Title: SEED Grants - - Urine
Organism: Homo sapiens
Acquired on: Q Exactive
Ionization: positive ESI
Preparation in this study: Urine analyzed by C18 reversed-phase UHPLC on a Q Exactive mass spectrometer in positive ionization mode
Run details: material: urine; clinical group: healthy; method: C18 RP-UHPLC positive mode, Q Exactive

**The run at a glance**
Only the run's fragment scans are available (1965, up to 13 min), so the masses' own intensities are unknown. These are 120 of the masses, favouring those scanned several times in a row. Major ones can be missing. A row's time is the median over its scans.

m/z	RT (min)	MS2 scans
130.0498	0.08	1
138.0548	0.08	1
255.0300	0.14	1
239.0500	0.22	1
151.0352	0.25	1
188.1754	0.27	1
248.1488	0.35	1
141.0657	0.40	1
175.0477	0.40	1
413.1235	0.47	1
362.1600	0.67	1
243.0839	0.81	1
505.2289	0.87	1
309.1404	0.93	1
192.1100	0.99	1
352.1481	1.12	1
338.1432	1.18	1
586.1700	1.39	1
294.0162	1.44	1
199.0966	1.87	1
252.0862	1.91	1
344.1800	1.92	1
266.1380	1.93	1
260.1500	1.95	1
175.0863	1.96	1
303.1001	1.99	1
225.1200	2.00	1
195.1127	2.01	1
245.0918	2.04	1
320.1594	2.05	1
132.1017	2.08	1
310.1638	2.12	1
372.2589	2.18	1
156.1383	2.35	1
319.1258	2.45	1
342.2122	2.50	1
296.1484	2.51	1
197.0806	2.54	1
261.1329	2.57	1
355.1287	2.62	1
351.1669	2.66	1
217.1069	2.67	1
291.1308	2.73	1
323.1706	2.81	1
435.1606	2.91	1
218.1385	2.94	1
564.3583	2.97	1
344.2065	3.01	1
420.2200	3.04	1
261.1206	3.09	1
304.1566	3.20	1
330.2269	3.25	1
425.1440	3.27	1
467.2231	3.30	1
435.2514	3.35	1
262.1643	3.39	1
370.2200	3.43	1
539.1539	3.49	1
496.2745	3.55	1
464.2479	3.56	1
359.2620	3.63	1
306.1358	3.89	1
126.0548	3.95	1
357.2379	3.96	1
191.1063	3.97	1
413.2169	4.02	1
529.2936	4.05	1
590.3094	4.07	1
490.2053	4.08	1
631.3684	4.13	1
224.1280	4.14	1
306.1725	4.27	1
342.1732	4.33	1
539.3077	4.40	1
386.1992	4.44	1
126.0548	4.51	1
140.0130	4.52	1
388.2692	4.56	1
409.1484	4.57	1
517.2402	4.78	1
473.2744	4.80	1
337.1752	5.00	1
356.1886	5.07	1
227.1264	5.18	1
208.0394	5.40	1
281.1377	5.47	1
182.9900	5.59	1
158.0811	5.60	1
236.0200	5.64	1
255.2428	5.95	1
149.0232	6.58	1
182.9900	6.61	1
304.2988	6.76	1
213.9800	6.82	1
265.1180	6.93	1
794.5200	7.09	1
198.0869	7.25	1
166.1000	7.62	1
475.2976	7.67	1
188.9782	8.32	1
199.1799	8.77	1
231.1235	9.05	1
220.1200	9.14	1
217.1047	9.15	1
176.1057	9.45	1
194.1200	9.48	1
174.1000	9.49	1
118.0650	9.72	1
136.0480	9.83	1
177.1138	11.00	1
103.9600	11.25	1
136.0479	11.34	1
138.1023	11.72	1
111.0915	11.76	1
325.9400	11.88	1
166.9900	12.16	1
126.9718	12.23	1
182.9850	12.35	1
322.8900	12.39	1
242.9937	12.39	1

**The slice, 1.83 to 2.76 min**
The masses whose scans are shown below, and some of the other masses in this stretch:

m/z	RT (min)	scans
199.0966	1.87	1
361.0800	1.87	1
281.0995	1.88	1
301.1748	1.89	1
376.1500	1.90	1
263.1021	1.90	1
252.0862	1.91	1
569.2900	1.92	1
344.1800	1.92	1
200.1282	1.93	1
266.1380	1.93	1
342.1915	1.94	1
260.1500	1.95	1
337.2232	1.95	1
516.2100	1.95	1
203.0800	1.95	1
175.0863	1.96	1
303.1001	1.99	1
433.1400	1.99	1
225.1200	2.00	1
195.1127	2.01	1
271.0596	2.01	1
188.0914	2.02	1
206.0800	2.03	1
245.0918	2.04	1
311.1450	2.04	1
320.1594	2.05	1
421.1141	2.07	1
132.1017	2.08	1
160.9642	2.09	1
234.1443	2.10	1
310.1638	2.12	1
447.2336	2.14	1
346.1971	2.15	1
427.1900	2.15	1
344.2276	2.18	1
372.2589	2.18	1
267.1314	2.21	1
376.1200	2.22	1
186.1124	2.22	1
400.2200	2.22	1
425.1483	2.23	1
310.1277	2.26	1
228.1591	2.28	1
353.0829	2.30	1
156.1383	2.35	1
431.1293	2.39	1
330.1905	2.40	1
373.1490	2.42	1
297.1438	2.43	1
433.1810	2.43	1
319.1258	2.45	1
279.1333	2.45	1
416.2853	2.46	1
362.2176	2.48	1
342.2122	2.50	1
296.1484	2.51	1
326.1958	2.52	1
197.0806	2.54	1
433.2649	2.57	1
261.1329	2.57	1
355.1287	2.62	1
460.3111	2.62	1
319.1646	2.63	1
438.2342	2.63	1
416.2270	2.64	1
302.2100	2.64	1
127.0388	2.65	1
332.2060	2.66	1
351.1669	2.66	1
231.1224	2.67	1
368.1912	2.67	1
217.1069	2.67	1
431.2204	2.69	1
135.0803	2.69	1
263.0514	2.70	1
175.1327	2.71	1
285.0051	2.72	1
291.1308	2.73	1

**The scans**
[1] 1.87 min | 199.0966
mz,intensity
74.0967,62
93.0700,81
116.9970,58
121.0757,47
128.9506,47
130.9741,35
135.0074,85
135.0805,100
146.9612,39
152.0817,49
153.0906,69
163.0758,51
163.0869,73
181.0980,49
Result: Precursor loses 2 H2O to 163.0758, CH2O2 to 153.0906, CH2O2 + H2O to 135.0805. Fragments with one fitting formula: 152.0817 C7H10N3O+, 135.0805 C9H11O+, 121.0757 C7H9N2+, 93.0700 C7H9+.

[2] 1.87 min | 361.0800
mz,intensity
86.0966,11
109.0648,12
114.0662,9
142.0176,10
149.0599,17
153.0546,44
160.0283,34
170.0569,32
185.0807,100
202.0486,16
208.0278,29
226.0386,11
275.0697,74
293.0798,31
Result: Fragments with one fitting formula: 153.0546 C8H9O3+, 114.0662 C4H8N3O+, 109.0648 C7H9O+, 86.0966 C5H12N+.

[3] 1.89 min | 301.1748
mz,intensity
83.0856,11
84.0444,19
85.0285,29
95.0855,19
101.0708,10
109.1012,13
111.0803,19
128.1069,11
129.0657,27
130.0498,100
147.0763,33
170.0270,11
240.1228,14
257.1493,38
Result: Likely formula C14H24N2O5 ([M+H]+, ion C14H25N2O5+).
Assigned peaks:
  257.1493 C12H21N2O4+ (loss of C2H4O)
  240.1228 C12H18NO4+ (loss of C2H7NO)
  147.0763 C5H11N2O3+
  130.0498 C5H8NO3+
  129.0657 C5H9N2O2+
  128.1069 C7H14NO+
  111.0803 C7H11O+
  109.1012 C8H13+
  101.0708 C4H9N2O+
  95.0855 C7H11+
  85.0285 C4H5O2+
  84.0444 C4H6NO+
  83.0856 C6H11+

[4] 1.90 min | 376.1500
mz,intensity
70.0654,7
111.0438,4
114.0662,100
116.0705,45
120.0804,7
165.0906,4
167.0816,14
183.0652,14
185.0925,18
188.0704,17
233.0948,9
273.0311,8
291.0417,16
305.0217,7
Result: Ion formula probably C18H22N3O6+.
Assigned peaks:
  188.0704 C11H10NO2+
  185.0925 C8H13N2O3+
  183.0652 C9H11O4+
  167.0816 C8H11N2O2+
  165.0906 C10H13O2+
  120.0804 C8H10N+
  116.0705 C5H10NO2+
  114.0662 C4H8N3O+
  111.0438 C6H7O2+
  70.0654 C4H8N+

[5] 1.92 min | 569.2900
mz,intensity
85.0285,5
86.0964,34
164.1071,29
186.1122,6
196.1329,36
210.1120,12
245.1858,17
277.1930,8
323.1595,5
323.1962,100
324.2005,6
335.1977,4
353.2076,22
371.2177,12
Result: Precursor loses C12H20O10 to 245.1858. Fragments with one fitting formula: 164.1071 C10H14NO+, 86.0964 C5H12N+, 85.0285 C4H5O2+.

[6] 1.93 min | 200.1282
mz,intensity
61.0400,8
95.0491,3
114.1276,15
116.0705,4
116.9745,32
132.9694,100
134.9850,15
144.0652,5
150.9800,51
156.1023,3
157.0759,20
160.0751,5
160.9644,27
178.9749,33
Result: Likely formula C10H14O3 ([M+NH4]+, ion C10H18NO3+). Some main peaks are unassigned, so the spectrum may be mixed.

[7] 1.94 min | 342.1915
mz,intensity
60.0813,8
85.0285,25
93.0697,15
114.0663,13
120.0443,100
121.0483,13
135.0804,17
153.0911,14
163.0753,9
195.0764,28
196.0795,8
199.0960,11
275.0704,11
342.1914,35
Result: Tentatively the lipid CAR 10:3;O2 (C17H27NO6, [M+H]+).
Assigned peaks:
  342.1914 precursor
  199.0960 C10H15O4+
  163.0753 C10H11O2+
  153.0911 C9H13O2+
  135.0804 C9H11O+
  120.0443 C7H6NO+
  93.0697 C7H9+
  85.0285 C4H5O2+
  60.0813 C3H10N+

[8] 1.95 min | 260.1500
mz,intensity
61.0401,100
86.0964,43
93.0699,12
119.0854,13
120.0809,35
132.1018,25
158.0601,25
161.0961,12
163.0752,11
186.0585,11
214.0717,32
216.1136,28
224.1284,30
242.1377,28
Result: Ion formula probably C12H22NO5+. A better scan would help confirm this.
Assigned peaks:
  242.1377 C12H20NO4+ (loss of H2O)
  224.1284 C12H18NO3+ (loss of 2 H2O)
  163.0752 C10H11O2+
  161.0961 C11H13O+
  158.0601 C10H8NO+
  132.1018 C6H14NO2+
  120.0809 C8H10N+
  119.0854 C9H11+
  93.0699 C7H9+
  86.0964 C5H12N+

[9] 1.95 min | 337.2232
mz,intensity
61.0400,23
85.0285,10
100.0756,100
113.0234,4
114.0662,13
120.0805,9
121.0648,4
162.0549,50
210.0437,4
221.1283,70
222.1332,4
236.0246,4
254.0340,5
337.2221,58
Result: Ion formula probably C17H29N4O3+.
Assigned peaks:
  337.2221 precursor
  221.1283 C12H17N2O2+
  162.0549 C9H8NO2+
  121.0648 C8H9O+
  120.0805 C8H10N+
  114.0662 C4H8N3O+
  100.0756 C5H10NO+
  85.0285 C4H5O2+

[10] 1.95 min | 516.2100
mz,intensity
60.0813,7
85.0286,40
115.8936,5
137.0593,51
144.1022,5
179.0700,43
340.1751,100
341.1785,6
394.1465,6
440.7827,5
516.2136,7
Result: Likely formula C23H33NO12 ([M+H]+, ion C23H34NO12+).
Chance of each structure for C23H33NO12 [M+H]+:
  COc1cc(CCC(=O)OC(CC(=O)[O-])C[N+](C)(C)C)ccc1OC1OC(C(=O)O)C(O)C(O)C1O (in silico) (15%)
  none of these (85%)
Assigned peaks:
  340.1751 C17H26NO6+
  179.0700 C10H11O3+
  144.1022 C7H14NO2+
  137.0593 C8H9O2+
  85.0286 C4H5O2+
  60.0813 C3H10N+

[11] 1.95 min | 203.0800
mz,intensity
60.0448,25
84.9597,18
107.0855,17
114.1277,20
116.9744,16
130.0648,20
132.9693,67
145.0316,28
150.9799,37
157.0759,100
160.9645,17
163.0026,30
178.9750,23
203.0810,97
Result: Likely formula C11H10N2O2 ([M+H]+, ion C11H11N2O2+).

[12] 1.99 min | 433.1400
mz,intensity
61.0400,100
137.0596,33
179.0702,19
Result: Candidate ion formulas, none certain: C24H21N2O6+ 0.14.

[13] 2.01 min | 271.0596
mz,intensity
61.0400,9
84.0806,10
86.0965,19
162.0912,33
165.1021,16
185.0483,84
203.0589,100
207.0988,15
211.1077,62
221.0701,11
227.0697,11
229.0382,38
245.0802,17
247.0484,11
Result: Precursor loses CO2 to 227.0697. Fragments with one fitting formula: 86.0965 C5H12N+, 84.0806 C5H10N+.

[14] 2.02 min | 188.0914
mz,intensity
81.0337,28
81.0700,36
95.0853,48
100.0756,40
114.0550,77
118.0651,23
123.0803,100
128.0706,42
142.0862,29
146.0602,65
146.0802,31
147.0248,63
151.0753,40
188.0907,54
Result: Likely formula C8H13NO4 ([M+H]+, ion C8H14NO4+).
Assigned peaks:
  188.0907 precursor
  146.0802 C6H12NO3+ (loss of C2H2O)
  142.0862 C7H12NO2+ (loss of CH2O2)
  128.0706 C6H10NO2+ (loss of C2H4O2)
  114.0550 C5H8NO2+ (loss of C3H6O2)
  100.0756 C5H10NO+ (loss of C3H4O3)
  95.0853 C7H11+ (loss of CH3NO4)
  81.0700 C6H9+
  81.0337 C5H5O+

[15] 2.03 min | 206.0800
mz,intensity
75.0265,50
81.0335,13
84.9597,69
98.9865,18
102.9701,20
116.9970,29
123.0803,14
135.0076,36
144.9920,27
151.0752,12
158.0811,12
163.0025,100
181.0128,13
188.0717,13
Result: Fragments with one fitting formula: 158.0811 C7H12NO3+, 123.0803 C8H11O+, 81.0335 C5H5O+.

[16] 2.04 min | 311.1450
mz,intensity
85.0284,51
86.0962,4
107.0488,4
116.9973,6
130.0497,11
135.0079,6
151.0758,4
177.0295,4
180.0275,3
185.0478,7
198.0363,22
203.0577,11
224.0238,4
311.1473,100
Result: Ion formula probably C14H24NaO6+. Another ion of the same compound would help confirm this.
Assigned peaks:
  311.1473 precursor
  151.0758 C9H11O2+
  107.0488 C7H7O+
  85.0284 C4H5O2+

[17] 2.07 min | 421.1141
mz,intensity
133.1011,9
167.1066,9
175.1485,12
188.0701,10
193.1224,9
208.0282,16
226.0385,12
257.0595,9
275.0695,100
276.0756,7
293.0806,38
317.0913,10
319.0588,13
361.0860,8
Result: Fragments with one fitting formula: 133.1011 C10H13+.

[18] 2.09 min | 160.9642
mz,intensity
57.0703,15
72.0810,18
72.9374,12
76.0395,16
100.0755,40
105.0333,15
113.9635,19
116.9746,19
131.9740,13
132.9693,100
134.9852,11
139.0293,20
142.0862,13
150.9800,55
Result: Precursor loses CO to 132.9693, CO2 to 116.9746.

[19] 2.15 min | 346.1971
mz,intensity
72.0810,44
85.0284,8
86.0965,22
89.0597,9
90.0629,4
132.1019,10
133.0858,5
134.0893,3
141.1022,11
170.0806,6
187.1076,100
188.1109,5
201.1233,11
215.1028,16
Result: [M+H]+ of C15H27N3O6; a weak lead is Asp-Val-Leu, CC(C)CC(NC(=O)C(NC(=O)C(N)CC(=O)O)C(C)C)C(=O)O or something close to it.
Assigned peaks:
  215.1028 C9H15N2O4+
  201.1233 C9H17N2O3+
  187.1076 C8H15N2O3+
  170.0806 C8H12NO3+
  141.1022 C7H13N2O+
  133.0858 C6H13O3+
  132.1019 C6H14NO2+
  89.0597 C4H9O2+
  86.0965 C5H12N+
  85.0284 C4H5O2+
  72.0810 C4H10N+

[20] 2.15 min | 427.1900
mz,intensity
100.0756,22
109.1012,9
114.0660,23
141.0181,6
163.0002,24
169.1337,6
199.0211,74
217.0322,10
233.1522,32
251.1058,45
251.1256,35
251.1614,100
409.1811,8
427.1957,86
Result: Fragments with one fitting formula: 169.1337 C9H17N2O+, 114.0660 C4H8N3O+, 109.1012 C8H13+, 100.0756 C5H10NO+.

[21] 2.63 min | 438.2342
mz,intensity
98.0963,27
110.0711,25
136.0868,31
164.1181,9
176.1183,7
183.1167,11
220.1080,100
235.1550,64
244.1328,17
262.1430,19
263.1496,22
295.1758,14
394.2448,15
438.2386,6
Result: Precursor loses CO2 to 394.2448, C8H13NO5 to 235.1550. Fragments with one fitting formula: 164.1181 C9H14N3+, 136.0868 C7H10N3+, 110.0711 C5H8N3+, 98.0963 C6H12N+. Candidate ion formulas, none certain: C20H32N5O6+ 0.21.

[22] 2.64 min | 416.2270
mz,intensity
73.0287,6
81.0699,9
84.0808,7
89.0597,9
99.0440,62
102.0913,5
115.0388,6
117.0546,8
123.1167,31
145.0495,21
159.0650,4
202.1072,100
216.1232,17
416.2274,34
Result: Ion formula probably C20H34NO8+.
Assigned peaks:
  416.2274 precursor
  216.1232 C10H18NO4+
  202.1072 C9H16NO4+
  159.0650 C7H11O4+
  145.0495 C6H9O4+
  123.1167 C9H15+
  117.0546 C5H9O3+
  115.0388 C5H7O3+
  102.0913 C5H12NO+
  99.0440 C5H7O2+
  89.0597 C4H9O2+
  84.0808 C5H10N+
  81.0699 C6H9+
  73.0287 C3H5O2+

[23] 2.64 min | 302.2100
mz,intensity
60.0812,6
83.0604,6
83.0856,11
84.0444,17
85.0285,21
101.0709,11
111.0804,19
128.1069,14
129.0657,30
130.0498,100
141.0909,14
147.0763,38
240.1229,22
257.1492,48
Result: Fragments with one fitting formula: 141.0909 C8H13O2+, 128.1069 C7H14NO+, 111.0804 C7H11O+, 101.0709 C4H9N2O+, 85.0285 C4H5O2+, 84.0444 C4H6NO+, 83.0856 C6H11+, 83.0604 C4H7N2+, 60.0812 C3H10N+.

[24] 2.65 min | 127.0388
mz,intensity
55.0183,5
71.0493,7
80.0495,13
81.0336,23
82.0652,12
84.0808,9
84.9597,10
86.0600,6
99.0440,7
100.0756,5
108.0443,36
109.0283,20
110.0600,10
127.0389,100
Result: Precursor loses H2O to 109.0283, CO to 99.0440, CH2O2 to 81.0336. Fragments with one fitting formula: 109.0283 C6H5O2+, 99.0440 C5H7O2+, 81.0336 C5H5O+, 71.0493 C4H7O+, 55.0183 C3H3O+.

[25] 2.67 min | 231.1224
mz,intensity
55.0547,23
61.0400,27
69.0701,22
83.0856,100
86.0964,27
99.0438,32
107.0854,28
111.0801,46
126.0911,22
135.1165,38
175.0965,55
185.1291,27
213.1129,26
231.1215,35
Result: Precursor loses H2O to 213.1129, C6H10O5 to 69.0701. Fragments with one fitting formula: 126.0911 C7H12NO+, 107.0854 C8H11+, 99.0438 C5H7O2+, 86.0964 C5H12N+, 83.0856 C6H11+, 69.0701 C5H9+, 55.0547 C4H7+.

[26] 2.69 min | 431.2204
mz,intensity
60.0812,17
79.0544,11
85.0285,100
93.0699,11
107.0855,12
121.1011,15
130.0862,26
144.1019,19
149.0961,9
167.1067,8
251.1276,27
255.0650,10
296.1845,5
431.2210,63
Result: Ion formula probably C20H35N2O6S+.
Assigned peaks:
  431.2210 precursor
  296.1845 C16H26NO4+
  255.0650 C7H15N2O6S+
  251.1276 C14H19O4+
  167.1067 C10H15O2+
  149.0961 C10H13O+
  144.1019 C7H14NO2+
  130.0862 C6H12NO2+
  121.1011 C9H13+
  107.0855 C8H11+
  93.0699 C7H9+
  85.0285 C4H5O2+
  79.0544 C6H7+
  60.0812 C3H10N+

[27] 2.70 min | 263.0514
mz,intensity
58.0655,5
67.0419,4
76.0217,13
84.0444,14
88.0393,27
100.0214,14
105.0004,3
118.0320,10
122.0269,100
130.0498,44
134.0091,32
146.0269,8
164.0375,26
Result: [M+H]+ of C9H14N2O3S2; best candidate, uncertain: N-Acetyl-S-(N-allylthiocarbamoyl)-cysteine, C=CCNC(=S)SCC(NC(C)=O)C(=O)O. A better scan would help confirm this.
Chance of each structure for C9H14N2O3S2 [M+H]+:
  N-Acetyl-S-(N-allylthiocarbamoyl)-cysteine, C=CCNC(=S)SCC(NC(C)=O)C(=O)O (62%)
  none of these (38%)
Assigned peaks:
  164.0375 C5H10NO3S+ (loss of C4H5NS)
  146.0269 C5H8NO2S+
  134.0091 C4H8NS2+
  130.0498 C5H8NO3+
  122.0269 C3H8NO2S+
  118.0320 C4H8NOS+
  100.0214 C4H6NS+
  88.0393 C3H6NO2+
  84.0444 C4H6NO+
  76.0217 C2H6NS+
  58.0655 C3H8N+

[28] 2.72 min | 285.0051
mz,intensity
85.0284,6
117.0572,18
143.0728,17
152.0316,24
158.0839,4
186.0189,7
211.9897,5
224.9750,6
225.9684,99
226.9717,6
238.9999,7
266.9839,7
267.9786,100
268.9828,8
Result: Precursor loses NH3 to 267.9786. Fragments with one fitting formula: 85.0284 C4H5O2+.

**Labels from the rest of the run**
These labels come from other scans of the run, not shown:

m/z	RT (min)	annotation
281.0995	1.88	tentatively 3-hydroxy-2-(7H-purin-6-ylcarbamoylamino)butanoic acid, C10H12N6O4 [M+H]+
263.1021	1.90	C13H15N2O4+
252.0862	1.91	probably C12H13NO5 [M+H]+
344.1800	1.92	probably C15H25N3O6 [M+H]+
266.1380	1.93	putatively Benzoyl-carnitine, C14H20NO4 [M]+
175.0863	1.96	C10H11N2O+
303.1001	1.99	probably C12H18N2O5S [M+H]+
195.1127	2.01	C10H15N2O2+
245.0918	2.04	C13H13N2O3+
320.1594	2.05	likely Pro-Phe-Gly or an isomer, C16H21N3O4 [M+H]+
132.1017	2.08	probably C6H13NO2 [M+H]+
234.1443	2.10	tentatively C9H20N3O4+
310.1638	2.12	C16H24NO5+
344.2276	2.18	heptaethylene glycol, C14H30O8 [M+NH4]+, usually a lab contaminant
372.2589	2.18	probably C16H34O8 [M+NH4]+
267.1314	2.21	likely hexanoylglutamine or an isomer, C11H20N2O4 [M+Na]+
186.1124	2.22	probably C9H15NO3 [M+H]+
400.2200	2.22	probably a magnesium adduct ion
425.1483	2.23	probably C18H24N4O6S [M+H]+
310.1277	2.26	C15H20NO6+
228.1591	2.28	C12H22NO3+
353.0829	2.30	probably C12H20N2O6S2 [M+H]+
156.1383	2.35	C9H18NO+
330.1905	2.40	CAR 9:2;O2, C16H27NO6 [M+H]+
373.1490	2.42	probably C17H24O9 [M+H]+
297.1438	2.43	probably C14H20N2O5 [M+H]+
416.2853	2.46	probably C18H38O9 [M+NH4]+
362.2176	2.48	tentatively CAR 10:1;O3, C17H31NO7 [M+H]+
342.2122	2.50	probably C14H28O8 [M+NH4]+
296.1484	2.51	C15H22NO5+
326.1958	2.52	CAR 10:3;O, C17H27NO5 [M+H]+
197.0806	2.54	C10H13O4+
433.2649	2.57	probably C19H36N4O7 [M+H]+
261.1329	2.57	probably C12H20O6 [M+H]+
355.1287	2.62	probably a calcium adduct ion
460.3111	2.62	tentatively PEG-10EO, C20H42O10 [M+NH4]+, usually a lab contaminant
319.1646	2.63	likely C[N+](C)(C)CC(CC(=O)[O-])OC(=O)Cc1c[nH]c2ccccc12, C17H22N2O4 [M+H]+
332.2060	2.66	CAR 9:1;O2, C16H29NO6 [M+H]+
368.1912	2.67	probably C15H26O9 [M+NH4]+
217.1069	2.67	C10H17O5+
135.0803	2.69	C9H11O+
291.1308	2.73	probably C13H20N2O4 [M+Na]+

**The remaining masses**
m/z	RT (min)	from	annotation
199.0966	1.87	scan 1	not assigned
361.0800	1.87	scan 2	not assigned
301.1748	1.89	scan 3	probably C14H24N2O5 [M+H]+
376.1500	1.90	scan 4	tentatively C18H22N3O6+
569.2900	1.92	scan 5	not assigned
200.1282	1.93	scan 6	probably C10H14O3 [M+NH4]+ (the spectrum may be mixed)
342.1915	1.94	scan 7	tentatively CAR 10:3;O2, C17H27NO6 [M+H]+
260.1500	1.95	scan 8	tentatively C12H22NO5+
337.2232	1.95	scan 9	tentatively C17H29N4O3+
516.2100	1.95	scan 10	probably C23H33NO12 [M+H]+
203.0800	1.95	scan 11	probably C11H10N2O2 [M+H]+
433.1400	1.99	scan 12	not assigned
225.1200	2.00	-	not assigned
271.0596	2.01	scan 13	not assigned
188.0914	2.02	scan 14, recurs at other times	probably C8H13NO4 [M+H]+ (perhaps background, or a peak's tail)
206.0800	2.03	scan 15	not assigned
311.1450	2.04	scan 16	tentatively C14H24NaO6+
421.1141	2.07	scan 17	not assigned
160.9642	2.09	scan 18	not assigned
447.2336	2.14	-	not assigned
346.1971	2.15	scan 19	tentatively Asp-Val-Leu or an isomer, C15H27N3O6 [M+H]+
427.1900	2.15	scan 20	not assigned
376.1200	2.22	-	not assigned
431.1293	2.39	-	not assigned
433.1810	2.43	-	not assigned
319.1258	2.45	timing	probably [M+Na]+ of the molecule that gives 297.1438 (C14H20N2O5)
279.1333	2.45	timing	probably [M+H-H2O]+ of the molecule that gives 297.1438 (C14H20N2O5)
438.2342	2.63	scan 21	not assigned
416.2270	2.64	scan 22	tentatively C20H34NO8+
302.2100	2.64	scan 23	not assigned
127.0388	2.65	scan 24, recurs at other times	not assigned (perhaps background, or a peak's tail)
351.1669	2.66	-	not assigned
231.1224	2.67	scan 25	not assigned
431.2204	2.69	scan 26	tentatively C20H35N2O6S+
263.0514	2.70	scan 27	tentatively N-Acetyl-S-(N-allylthiocarbamoyl)-cysteine, C9H14N2O3S2 [M+H]+
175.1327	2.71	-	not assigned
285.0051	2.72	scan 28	not assigned

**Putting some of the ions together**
- At 2.43 min, 3 masses probably come from one molecule, C14H20N2O5: 297.1438 [M+H]+, 319.1258 [M+Na]+ and 279.1333 [M+H-H2O]+.